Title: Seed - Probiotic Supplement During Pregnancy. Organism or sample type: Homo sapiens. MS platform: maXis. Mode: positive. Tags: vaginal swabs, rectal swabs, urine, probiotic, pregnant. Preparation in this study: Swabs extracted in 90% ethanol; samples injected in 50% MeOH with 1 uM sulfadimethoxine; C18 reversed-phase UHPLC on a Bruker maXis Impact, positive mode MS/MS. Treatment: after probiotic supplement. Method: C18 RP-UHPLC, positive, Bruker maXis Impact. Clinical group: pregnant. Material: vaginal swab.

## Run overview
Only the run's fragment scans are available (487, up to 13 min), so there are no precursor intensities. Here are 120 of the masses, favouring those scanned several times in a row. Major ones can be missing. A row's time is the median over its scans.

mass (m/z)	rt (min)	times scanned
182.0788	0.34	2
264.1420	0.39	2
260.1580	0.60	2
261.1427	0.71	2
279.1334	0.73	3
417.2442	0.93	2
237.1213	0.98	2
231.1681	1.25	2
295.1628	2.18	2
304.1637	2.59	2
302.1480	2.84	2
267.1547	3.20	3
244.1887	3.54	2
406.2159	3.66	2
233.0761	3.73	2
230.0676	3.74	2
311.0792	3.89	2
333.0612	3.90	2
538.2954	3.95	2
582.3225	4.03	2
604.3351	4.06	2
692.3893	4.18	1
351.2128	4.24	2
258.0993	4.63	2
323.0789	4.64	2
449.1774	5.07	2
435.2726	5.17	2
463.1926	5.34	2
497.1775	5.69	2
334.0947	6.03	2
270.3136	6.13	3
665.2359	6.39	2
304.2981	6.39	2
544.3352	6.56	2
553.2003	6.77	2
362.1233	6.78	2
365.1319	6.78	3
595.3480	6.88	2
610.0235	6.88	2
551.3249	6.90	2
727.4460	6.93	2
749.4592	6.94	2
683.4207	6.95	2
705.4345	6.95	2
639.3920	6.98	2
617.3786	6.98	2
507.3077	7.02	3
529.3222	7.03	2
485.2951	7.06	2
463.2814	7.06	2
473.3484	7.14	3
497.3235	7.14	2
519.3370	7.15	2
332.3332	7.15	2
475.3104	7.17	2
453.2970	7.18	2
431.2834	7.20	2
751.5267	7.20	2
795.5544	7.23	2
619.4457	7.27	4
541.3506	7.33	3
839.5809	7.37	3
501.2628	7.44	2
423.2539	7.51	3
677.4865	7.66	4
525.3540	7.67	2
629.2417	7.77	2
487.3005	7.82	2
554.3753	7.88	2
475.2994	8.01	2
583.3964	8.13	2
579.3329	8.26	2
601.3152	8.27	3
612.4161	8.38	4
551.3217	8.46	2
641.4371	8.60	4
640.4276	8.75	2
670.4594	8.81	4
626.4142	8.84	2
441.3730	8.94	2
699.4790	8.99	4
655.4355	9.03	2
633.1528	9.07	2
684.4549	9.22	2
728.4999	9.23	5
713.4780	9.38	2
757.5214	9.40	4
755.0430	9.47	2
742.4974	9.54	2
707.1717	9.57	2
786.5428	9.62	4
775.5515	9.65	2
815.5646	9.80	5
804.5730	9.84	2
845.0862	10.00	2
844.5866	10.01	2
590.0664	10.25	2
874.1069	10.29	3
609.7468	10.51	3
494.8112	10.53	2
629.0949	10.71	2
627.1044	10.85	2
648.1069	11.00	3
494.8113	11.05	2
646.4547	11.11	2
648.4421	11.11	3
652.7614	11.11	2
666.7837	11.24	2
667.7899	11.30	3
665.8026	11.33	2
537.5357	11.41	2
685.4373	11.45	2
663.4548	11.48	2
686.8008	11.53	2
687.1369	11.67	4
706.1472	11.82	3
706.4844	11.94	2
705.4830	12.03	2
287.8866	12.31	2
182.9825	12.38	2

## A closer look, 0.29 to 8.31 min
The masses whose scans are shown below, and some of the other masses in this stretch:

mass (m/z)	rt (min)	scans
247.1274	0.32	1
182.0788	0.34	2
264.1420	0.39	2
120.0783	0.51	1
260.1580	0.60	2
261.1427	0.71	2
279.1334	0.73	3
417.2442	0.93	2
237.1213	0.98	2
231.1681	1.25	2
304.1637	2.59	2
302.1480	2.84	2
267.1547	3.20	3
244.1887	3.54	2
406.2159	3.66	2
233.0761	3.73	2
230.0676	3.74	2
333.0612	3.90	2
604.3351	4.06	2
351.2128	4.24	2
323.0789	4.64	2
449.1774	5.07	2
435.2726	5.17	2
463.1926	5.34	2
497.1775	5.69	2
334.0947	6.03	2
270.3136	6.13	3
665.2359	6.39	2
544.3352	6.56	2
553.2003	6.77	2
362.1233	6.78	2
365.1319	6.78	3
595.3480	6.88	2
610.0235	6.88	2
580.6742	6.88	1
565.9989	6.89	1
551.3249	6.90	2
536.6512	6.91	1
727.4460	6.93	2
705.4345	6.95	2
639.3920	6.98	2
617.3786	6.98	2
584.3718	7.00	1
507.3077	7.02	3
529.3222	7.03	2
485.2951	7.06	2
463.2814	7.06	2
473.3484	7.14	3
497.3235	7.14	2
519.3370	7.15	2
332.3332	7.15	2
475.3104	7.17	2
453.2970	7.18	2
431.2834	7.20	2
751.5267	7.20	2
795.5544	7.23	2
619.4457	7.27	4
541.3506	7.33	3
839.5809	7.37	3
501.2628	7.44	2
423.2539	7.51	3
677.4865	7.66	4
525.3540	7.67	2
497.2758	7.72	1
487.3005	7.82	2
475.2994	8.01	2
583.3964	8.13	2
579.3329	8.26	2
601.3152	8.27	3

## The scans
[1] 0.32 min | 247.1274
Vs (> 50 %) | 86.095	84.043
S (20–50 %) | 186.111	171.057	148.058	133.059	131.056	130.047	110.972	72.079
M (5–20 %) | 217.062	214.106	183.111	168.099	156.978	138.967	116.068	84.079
Likely formula C10H18N2O5 ([M+H]+, ion C10H19N2O5+). Likely class: Carboxylic acids and derivatives.
Peak formulas, by exact mass: 186.111 C9H16NO3+ | 183.111 C9H15N2O2+ | 168.099 C9H14NO2+ | 133.059 C4H9N2O3+ | 130.047 C5H8NO3+ | 116.068 C5H10NO2+ | 86.095 C5H12N+ | 84.079 C5H10N+ | 84.043 C4H6NO+ | 72.079 C4H10N+
Candidates for C10H18N2O5 [M+H]+, with the chance of each: 2-amino-5-[[(1S)-1-carboxybutyl]amino]-5-oxopentanoic acid, CCCC(NC(=O)CCC(N)C(=O)O)C(=O)O: 0.07 | gamma-glutamylvaline, CC(C)C(NC(=O)CCC(N)C(=O)O)C(=O)O: 0.07 | 4-amino-5-[[(1S)-1-carboxybutyl]amino]-5-oxopentanoic acid, CCCC(NC(=O)C(N)CCC(=O)O)C(=O)O: 0.05 | 2-(2-aminopentanoylamino)pentanedioic acid, CCCC(N)C(=O)NC(CCC(=O)O)C(=O)O (in silico): 0.05 | 2-[(3-amino-2-methylbutanoyl)amino]pentanedioic acid, CC(N)C(C)C(=O)NC(CCC(=O)O)C(=O)O: 0.04 | other: 0.72

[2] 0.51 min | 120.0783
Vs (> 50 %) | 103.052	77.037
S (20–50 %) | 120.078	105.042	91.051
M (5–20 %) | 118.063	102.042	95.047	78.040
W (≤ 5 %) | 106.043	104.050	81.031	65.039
Neutral losses: NH3 to 103.052. Formula candidates: C6H11NNa+, score 0.10.

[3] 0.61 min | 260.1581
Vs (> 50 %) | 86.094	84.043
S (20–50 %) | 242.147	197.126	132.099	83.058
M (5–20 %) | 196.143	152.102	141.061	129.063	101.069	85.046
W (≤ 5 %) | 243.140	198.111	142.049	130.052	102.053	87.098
[M+H]+ of C11H21N3O4; a weak lead is Gln-Leu, CC(C)CC(NC(=O)C(N)CCC(N)=O)C(=O)O or something close to it. Likely class: Carboxylic acids and derivatives.
Peak formulas, by exact mass: 242.147 C11H20N3O3+ | 198.111 C10H16NO3+ | 197.126 C10H17N2O2+ | 196.143 C10H18N3O+ | 152.102 C4H14N3O3+ | 132.099 C6H14NO2+ | 101.069 C4H9N2O+ | 84.043 C4H6NO+ | 83.058 C4H7N2+

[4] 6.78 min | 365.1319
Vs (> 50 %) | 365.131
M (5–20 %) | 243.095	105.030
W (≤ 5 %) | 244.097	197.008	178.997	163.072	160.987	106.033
Tentatively Di(propylene glycol) dibenzoate, CC(COCC(C)OC(=O)c1ccccc1)OC(=O)c1ccccc1 (C20H22O5, [M+Na]+). Likely class: Benzene and substituted derivatives.
Peak formulas, by exact mass: 365.131 precursor | 243.095 C13H16NaO3+ | 163.072 C8H12NaO2+ | 105.030 C5H6NaO+
Candidates for C20H22O5 [M+Na]+, with the chance of each: Di(propylene glycol) dibenzoate, CC(COCC(C)OC(=O)c1ccccc1)OC(=O)c1ccccc1: 0.54 | 2-(2-benzoyloxypropoxy)propyl benzoate, CC(COC(=O)c1ccccc1)OCC(C)OC(=O)c1ccccc1: 0.16 | 2-(1-benzoyloxypropan-2-yloxy)propyl benzoate, CC(COC(=O)c1ccccc1)OC(C)COC(=O)c1ccccc1: 0.07 | other: 0.23

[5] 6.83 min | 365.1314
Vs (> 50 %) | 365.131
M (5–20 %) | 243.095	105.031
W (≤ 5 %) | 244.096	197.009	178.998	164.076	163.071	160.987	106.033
Tentatively Di(propylene glycol) dibenzoate, CC(COCC(C)OC(=O)c1ccccc1)OC(=O)c1ccccc1 (C20H22O5, [M+Na]+). Likely class: Benzene and substituted derivatives.
Peak formulas, by exact mass: 365.131 precursor | 163.071 C8H12NaO2+ | 105.031 C5H6NaO+
Candidates for C20H22O5 [M+Na]+, with the chance of each: Di(propylene glycol) dibenzoate, CC(COCC(C)OC(=O)c1ccccc1)OC(=O)c1ccccc1: 0.54 | 2-(2-benzoyloxypropoxy)propyl benzoate, CC(COC(=O)c1ccccc1)OCC(C)OC(=O)c1ccccc1: 0.16 | 2-(1-benzoyloxypropan-2-yloxy)propyl benzoate, CC(COC(=O)c1ccccc1)OC(C)COC(=O)c1ccccc1: 0.07 | other: 0.23

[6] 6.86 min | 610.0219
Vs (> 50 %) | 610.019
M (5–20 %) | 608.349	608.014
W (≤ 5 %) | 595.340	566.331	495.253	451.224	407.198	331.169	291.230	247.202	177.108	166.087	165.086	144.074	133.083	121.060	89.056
Fragments with one fitting formula: 144.074 C5H10N3O2+.

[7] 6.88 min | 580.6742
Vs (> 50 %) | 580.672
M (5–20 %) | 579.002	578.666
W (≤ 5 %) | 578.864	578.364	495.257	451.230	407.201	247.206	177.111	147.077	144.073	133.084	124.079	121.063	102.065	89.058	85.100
Fragments with one fitting formula: 89.058 C4H9O2+, 85.100 C6H13+. Possible markers: 89.058 (polyethylene glycol unit).

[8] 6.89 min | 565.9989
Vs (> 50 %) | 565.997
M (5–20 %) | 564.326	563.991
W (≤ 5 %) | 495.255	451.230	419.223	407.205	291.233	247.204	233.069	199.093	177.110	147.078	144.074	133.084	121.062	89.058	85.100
Fragments with one fitting formula: 89.058 C4H9O2+, 85.100 C6H13+. Possible markers: 89.058 (polyethylene glycol unit).

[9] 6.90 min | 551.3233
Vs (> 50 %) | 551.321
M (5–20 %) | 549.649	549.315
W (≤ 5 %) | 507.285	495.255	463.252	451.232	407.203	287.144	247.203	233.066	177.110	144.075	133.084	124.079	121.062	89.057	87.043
Fragments with one fitting formula: 144.075 C5H10N3O2+, 87.043 C4H7O2+.

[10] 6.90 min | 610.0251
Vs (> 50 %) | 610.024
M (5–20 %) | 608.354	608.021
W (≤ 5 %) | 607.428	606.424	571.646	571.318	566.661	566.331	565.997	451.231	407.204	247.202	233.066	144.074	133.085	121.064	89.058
Fragments with one fitting formula: 144.074 C5H10N3O2+, 89.058 C4H9O2+. Possible markers: 89.058 (polyethylene glycol unit).

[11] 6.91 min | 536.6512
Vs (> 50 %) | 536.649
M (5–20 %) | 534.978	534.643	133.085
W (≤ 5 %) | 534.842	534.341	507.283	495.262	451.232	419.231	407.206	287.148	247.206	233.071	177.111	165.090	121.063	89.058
Fragments with one fitting formula: 89.058 C4H9O2+. Possible markers: 89.058 (polyethylene glycol unit).

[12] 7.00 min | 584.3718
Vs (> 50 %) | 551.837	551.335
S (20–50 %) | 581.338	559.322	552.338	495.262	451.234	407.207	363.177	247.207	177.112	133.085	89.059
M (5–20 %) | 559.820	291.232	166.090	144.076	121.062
Fragments with one fitting formula: 89.059 C4H9O2+. Possible markers: 89.059 (polyethylene glycol unit).

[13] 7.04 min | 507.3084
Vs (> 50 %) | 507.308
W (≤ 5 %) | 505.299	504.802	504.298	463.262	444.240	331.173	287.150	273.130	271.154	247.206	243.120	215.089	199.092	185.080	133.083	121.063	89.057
No annotation.

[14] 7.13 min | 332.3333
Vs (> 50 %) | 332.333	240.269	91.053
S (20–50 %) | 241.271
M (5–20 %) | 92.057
[M]+ of C23H42N; a weak lead is Benzyl-dimethyl-tetradecylammonium, CCCCCCCCCCCCCC[N+](C)(C)Cc1ccccc1 or something close to it.
Peak formulas, by exact mass: 332.333 precursor | 240.269 C16H34N+ | 91.053 C7H7+
Candidates, with the chance of each: Benzyl-dimethyl-tetradecylammonium, CCCCCCCCCCCCCC[N+](C)(C)Cc1ccccc1 as [M]+: 0.36 | N-benzylhexadecan-1-amine, CCCCCCCCCCCCCCCCNCc1ccccc1 as [M+H]+: 0.03 | other: 0.61

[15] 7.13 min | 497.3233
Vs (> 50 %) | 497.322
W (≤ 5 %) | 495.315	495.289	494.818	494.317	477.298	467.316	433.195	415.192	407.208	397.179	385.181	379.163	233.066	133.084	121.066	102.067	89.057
Neutral losses: CH2O to 467.316. Fragments with one fitting formula: 89.057 C4H9O2+. Possible markers: 89.057 (polyethylene glycol unit).

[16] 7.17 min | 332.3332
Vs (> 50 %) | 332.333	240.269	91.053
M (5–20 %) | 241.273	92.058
[M]+ of C23H42N; a weak lead is Benzyl-dimethyl-tetradecylammonium, CCCCCCCCCCCCCC[N+](C)(C)Cc1ccccc1 or something close to it.
Peak formulas, by exact mass: 332.333 precursor | 240.269 C16H34N+ | 91.053 C7H7+
Candidates, with the chance of each: Benzyl-dimethyl-tetradecylammonium, CCCCCCCCCCCCCC[N+](C)(C)Cc1ccccc1 as [M]+: 0.36 | N-benzylhexadecan-1-amine, CCCCCCCCCCCCCCCCNCc1ccccc1 as [M+H]+: 0.03 | other: 0.61

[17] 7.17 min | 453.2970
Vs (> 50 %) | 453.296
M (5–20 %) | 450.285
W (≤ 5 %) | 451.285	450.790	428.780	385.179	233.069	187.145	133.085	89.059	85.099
Fragments with one fitting formula: 89.059 C4H9O2+, 85.099 C6H13+. Possible markers: 89.059 (polyethylene glycol unit).

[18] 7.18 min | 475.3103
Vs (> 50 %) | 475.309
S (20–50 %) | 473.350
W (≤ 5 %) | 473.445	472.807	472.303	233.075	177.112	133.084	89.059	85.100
Tentative composition C27H43N2O5+. The call may need more than this one scan.

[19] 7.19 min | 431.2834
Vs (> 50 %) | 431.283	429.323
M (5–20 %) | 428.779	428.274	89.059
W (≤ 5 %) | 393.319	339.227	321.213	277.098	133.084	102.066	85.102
Fragments with one fitting formula: 89.059 C4H9O2+, 85.102 C6H13+. Possible markers: 89.059 (polyethylene glycol unit).

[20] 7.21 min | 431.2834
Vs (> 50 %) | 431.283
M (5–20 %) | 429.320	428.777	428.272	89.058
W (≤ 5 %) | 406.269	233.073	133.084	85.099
Fragments with one fitting formula: 89.058 C4H9O2+, 85.099 C6H13+. Possible markers: 89.058 (polyethylene glycol unit).

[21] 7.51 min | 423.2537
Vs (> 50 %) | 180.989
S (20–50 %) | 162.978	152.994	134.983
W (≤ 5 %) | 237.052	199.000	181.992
Tentatively dibutyl 2-dibutoxyphosphorylbutanedioate, CCCCOC(=O)CC(C(=O)OCCCC)P(=O)(OCCCC)OCCCC (C20H39O7P, [M+H]+). Likely class: Organic phosphonic acids and derivatives.
Peak formulas, by exact mass: 180.989 C4H6O6P+ | 162.978 C4H4O5P+ | 152.994 C3H6O5P+ | 134.983 C3H4O4P+
Candidates for C20H39O7P [M+H]+, with the chance of each: dibutyl 2-dibutoxyphosphorylbutanedioate, CCCCOC(=O)CC(C(=O)OCCCC)P(=O)(OCCCC)OCCCC: 0.64 | other: 0.36

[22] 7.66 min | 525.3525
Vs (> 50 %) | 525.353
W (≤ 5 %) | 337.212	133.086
Tentative composition C31H50NaO5+. This ion alone may not settle the call.
Peak formulas, by exact mass: 525.353 precursor | 337.212 C21H30NaO2+

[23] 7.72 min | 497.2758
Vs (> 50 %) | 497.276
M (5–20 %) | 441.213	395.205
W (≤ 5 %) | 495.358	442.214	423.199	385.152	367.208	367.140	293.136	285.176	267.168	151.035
Tentatively bis(2,4-ditert-butylphenyl) hydrogen phosphate, CC(C)(C)c1ccc(OP(=O)(O)Oc2ccc(C(C)(C)C)cc2C(C)(C)C)c(C(C)(C)C)c1 (C28H43O4P, [M+Na]+). Likely class: Organic phosphoric acids and derivatives. This ion alone may not settle the call.
Peak formulas, by exact mass: 497.276 precursor | 441.213 C24H35NaO4P+ | 385.152 C20H27NaO4P+ | 367.140 C20H25NaO3P+

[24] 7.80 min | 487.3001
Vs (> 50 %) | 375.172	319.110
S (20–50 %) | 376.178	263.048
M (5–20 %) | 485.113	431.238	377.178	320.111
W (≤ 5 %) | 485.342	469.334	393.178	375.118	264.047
Tentatively CC(C)(C)c1cc2c(c(C(C)(C)C)c1)OP(=O)(O)Oc1c(cc(C(C)(C)C)cc1C(C)(C)C)C2 (C29H43O4P, [M+H]+). Likely class: Organic phosphoric acids and derivatives.
Peak formulas, by exact mass: 375.172 C21H28O4P+ | 319.110 C17H20O4P+
Candidates for C29H43O4P [M+H]+, with the chance of each: CC(C)(C)c1cc2c(c(C(C)(C)C)c1)OP(=O)(O)Oc1c(cc(C(C)(C)C)cc1C(C)(C)C)C2: 0.58 | other: 0.42

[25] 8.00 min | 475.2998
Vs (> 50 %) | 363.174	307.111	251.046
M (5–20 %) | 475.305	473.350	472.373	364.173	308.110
Likely formula C28H43O4P ([M+H]+, ion C28H44O4P+). Likely class: Organic phosphoric acids and derivatives.
Peak formulas, by exact mass: 363.174 C20H28O4P+ | 307.111 C16H20O4P+

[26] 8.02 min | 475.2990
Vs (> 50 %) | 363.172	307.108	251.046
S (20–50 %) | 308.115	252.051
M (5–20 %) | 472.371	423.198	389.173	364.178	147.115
Tentatively bis(2,4-ditert-butylphenyl) hydrogen phosphate, CC(C)(C)c1ccc(OP(=O)(O)Oc2ccc(C(C)(C)C)cc2C(C)(C)C)c(C(C)(C)C)c1 (C28H43O4P, [M+H]+). Likely class: Organic phosphoric acids and derivatives. A better scan would help confirm this.
Peak formulas, by exact mass: 363.172 C20H28O4P+ | 307.108 C16H20O4P+ | 147.115 C11H15+
Candidates for C28H43O4P [M+H]+, with the chance of each: bis(2,4-ditert-butylphenyl) hydrogen phosphate, CC(C)(C)c1ccc(OP(=O)(O)Oc2ccc(C(C)(C)C)cc2C(C)(C)C)c(C(C)(C)C)c1: 0.50 | other: 0.50

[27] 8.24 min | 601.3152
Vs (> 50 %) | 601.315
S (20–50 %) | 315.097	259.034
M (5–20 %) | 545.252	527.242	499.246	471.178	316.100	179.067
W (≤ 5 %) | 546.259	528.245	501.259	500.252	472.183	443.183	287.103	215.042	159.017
Tentative composition C28H51NaO10P+. A better scan would help confirm this.
Peak formulas, by exact mass: 601.315 precursor | 545.252 C24H43NaO10P+ | 471.178 C20H33NaO9P+ | 215.042 C7H13NaO4P+ | 179.067 C8H12NaO3+ | 159.017 C4H9NaO3P+

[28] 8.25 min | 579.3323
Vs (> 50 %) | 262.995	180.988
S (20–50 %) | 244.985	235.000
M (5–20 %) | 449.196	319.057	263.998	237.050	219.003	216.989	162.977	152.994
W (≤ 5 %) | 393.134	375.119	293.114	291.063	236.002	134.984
Tentative composition C28H52O10P+. A better scan would help confirm this.
Peak formulas, by exact mass: 449.196 C20H34O9P+ | 244.985 C8H6O7P+ | 237.050 C8H14O6P+ | 219.003 C7H8O6P+ | 216.989 C7H6O6P+ | 180.988 C4H6O6P+ | 162.977 C4H4O5P+ | 152.994 C3H6O5P+
Candidates for C28H51O10P [M+H]+, with the chance of each: CCCCOC(=O)CC(C(=O)OCCCC)P(=O)(OCCCC)C(CC(=O)OCCCC)C(=O)OCCCC (in silico): 0.11 | other: 0.89

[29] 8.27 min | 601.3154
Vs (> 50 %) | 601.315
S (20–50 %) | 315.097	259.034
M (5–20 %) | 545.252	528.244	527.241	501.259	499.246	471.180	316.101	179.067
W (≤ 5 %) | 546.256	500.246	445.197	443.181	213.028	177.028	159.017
Tentative composition C28H51NaO10P+. A better scan would help confirm this.
Peak formulas, by exact mass: 601.315 precursor | 545.252 C24H43NaO10P+ | 527.241 C24H41NaO9P+ | 443.181 C19H33NaO8P+ | 179.067 C8H12NaO3+ | 177.028 C4H11NaO4P+ | 159.017 C4H9NaO3P+

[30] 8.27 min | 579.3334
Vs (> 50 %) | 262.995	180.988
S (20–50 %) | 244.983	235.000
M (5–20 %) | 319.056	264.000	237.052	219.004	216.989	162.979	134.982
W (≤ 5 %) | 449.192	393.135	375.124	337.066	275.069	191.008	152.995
Tentative composition C28H52O10P+. A better scan would help confirm this.
Peak formulas, by exact mass: 449.192 C20H34O9P+ | 244.983 C8H6O7P+ | 219.004 C7H8O6P+ | 216.989 C7H6O6P+ | 180.988 C4H6O6P+ | 162.979 C4H4O5P+ | 152.995 C3H6O5P+ | 134.982 C3H4O4P+
Candidates for C28H51O10P [M+H]+, with the chance of each: CCCCOC(=O)CC(C(=O)OCCCC)P(=O)(OCCCC)C(CC(=O)OCCCC)C(=O)OCCCC (in silico): 0.11 | other: 0.89

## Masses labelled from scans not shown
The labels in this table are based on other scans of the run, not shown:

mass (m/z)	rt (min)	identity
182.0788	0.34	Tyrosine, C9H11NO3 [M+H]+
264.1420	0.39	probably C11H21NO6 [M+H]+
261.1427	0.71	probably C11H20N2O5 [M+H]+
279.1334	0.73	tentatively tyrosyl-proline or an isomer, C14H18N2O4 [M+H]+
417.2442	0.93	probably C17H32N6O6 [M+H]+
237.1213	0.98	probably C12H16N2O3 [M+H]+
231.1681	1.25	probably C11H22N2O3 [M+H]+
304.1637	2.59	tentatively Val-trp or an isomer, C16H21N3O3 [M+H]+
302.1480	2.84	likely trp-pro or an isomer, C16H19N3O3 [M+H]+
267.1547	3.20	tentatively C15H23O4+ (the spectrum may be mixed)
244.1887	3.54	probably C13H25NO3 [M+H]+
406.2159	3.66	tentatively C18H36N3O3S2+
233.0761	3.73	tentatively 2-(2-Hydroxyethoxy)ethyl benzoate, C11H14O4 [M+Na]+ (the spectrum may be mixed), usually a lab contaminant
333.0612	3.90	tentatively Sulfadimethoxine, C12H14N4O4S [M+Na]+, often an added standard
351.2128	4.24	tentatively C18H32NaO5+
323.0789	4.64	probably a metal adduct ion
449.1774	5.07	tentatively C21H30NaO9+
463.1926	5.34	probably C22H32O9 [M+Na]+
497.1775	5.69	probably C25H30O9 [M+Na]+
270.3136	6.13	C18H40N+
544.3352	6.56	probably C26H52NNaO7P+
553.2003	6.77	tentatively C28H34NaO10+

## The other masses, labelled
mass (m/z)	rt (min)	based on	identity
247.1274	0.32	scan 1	probably C10H18N2O5 [M+H]+
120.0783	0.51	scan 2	no label
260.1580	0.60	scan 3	tentatively Gln-Leu or an isomer, C11H21N3O4 [M+H]+
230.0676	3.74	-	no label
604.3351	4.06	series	likely an ethoxylated polymer, in a series with steps of C2H4O
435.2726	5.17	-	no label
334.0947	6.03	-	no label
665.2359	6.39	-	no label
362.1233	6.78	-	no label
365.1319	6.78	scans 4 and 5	tentatively Di(propylene glycol) dibenzoate, C20H22O5 [M+Na]+, usually a lab contaminant
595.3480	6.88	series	likely an ethoxylated polymer, in a series with steps of C2H4O
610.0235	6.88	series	likely an ethoxylated polymer, in a series with steps of C2H4O
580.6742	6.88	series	likely an ethoxylated polymer, in a series with steps of C2H4O
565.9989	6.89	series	likely an ethoxylated polymer, in a series with steps of C2H4O
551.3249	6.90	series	likely an ethoxylated polymer, in a series with steps of C2H4O
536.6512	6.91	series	likely an ethoxylated polymer, in a series with steps of C2H4O
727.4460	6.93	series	likely an ethoxylated polymer, in a series with steps of C2H4O
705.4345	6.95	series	likely an ethoxylated polymer, in a series with steps of C2H4O
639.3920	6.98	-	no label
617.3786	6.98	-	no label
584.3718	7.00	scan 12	no label
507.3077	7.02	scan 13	no label
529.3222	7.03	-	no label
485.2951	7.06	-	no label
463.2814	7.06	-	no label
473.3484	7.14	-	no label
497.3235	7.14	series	likely an ethoxylated polymer, in a series with steps of C2H4O
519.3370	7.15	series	likely an ethoxylated polymer, in a series with steps of C2H4O
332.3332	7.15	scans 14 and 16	tentatively Benzyl-dimethyl-tetradecylammonium or an isomer, C23H42N [M]+, usually a lab contaminant
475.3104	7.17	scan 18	tentatively C27H43N2O5+
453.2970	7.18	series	likely an ethoxylated polymer, in a series with steps of C2H4O
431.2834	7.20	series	likely an ethoxylated polymer, in a series with steps of C2H4O
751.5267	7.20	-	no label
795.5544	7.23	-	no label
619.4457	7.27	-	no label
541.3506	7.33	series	likely an ethoxylated polymer, in a series with steps of C2H4O
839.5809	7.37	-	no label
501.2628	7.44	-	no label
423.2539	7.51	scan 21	tentatively dibutyl 2-dibutoxyphosphorylbutanedioate, C20H39O7P [M+H]+, usually a lab contaminant
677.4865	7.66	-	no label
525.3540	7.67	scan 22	tentatively C31H50NaO5+
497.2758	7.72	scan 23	tentatively bis(2,4-ditert-butylphenyl) hydrogen phosphate, C28H43O4P [M+Na]+, usually a lab contaminant
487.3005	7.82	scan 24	tentatively CC(C)(C)c1cc2c(c(C(C)(C)C)c1)OP(=O)(O)Oc1c(cc(C(C)(C)C)cc1C(C)(C)C)C2, C29H43O4P [M+H]+, usually a lab contaminant
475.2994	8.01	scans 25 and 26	tentatively bis(2,4-ditert-butylphenyl) hydrogen phosphate, C28H43O4P [M+H]+, usually a lab contaminant
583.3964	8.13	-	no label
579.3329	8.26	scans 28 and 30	tentatively C28H52O10P+
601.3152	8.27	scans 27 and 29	tentatively C28H51NaO10P+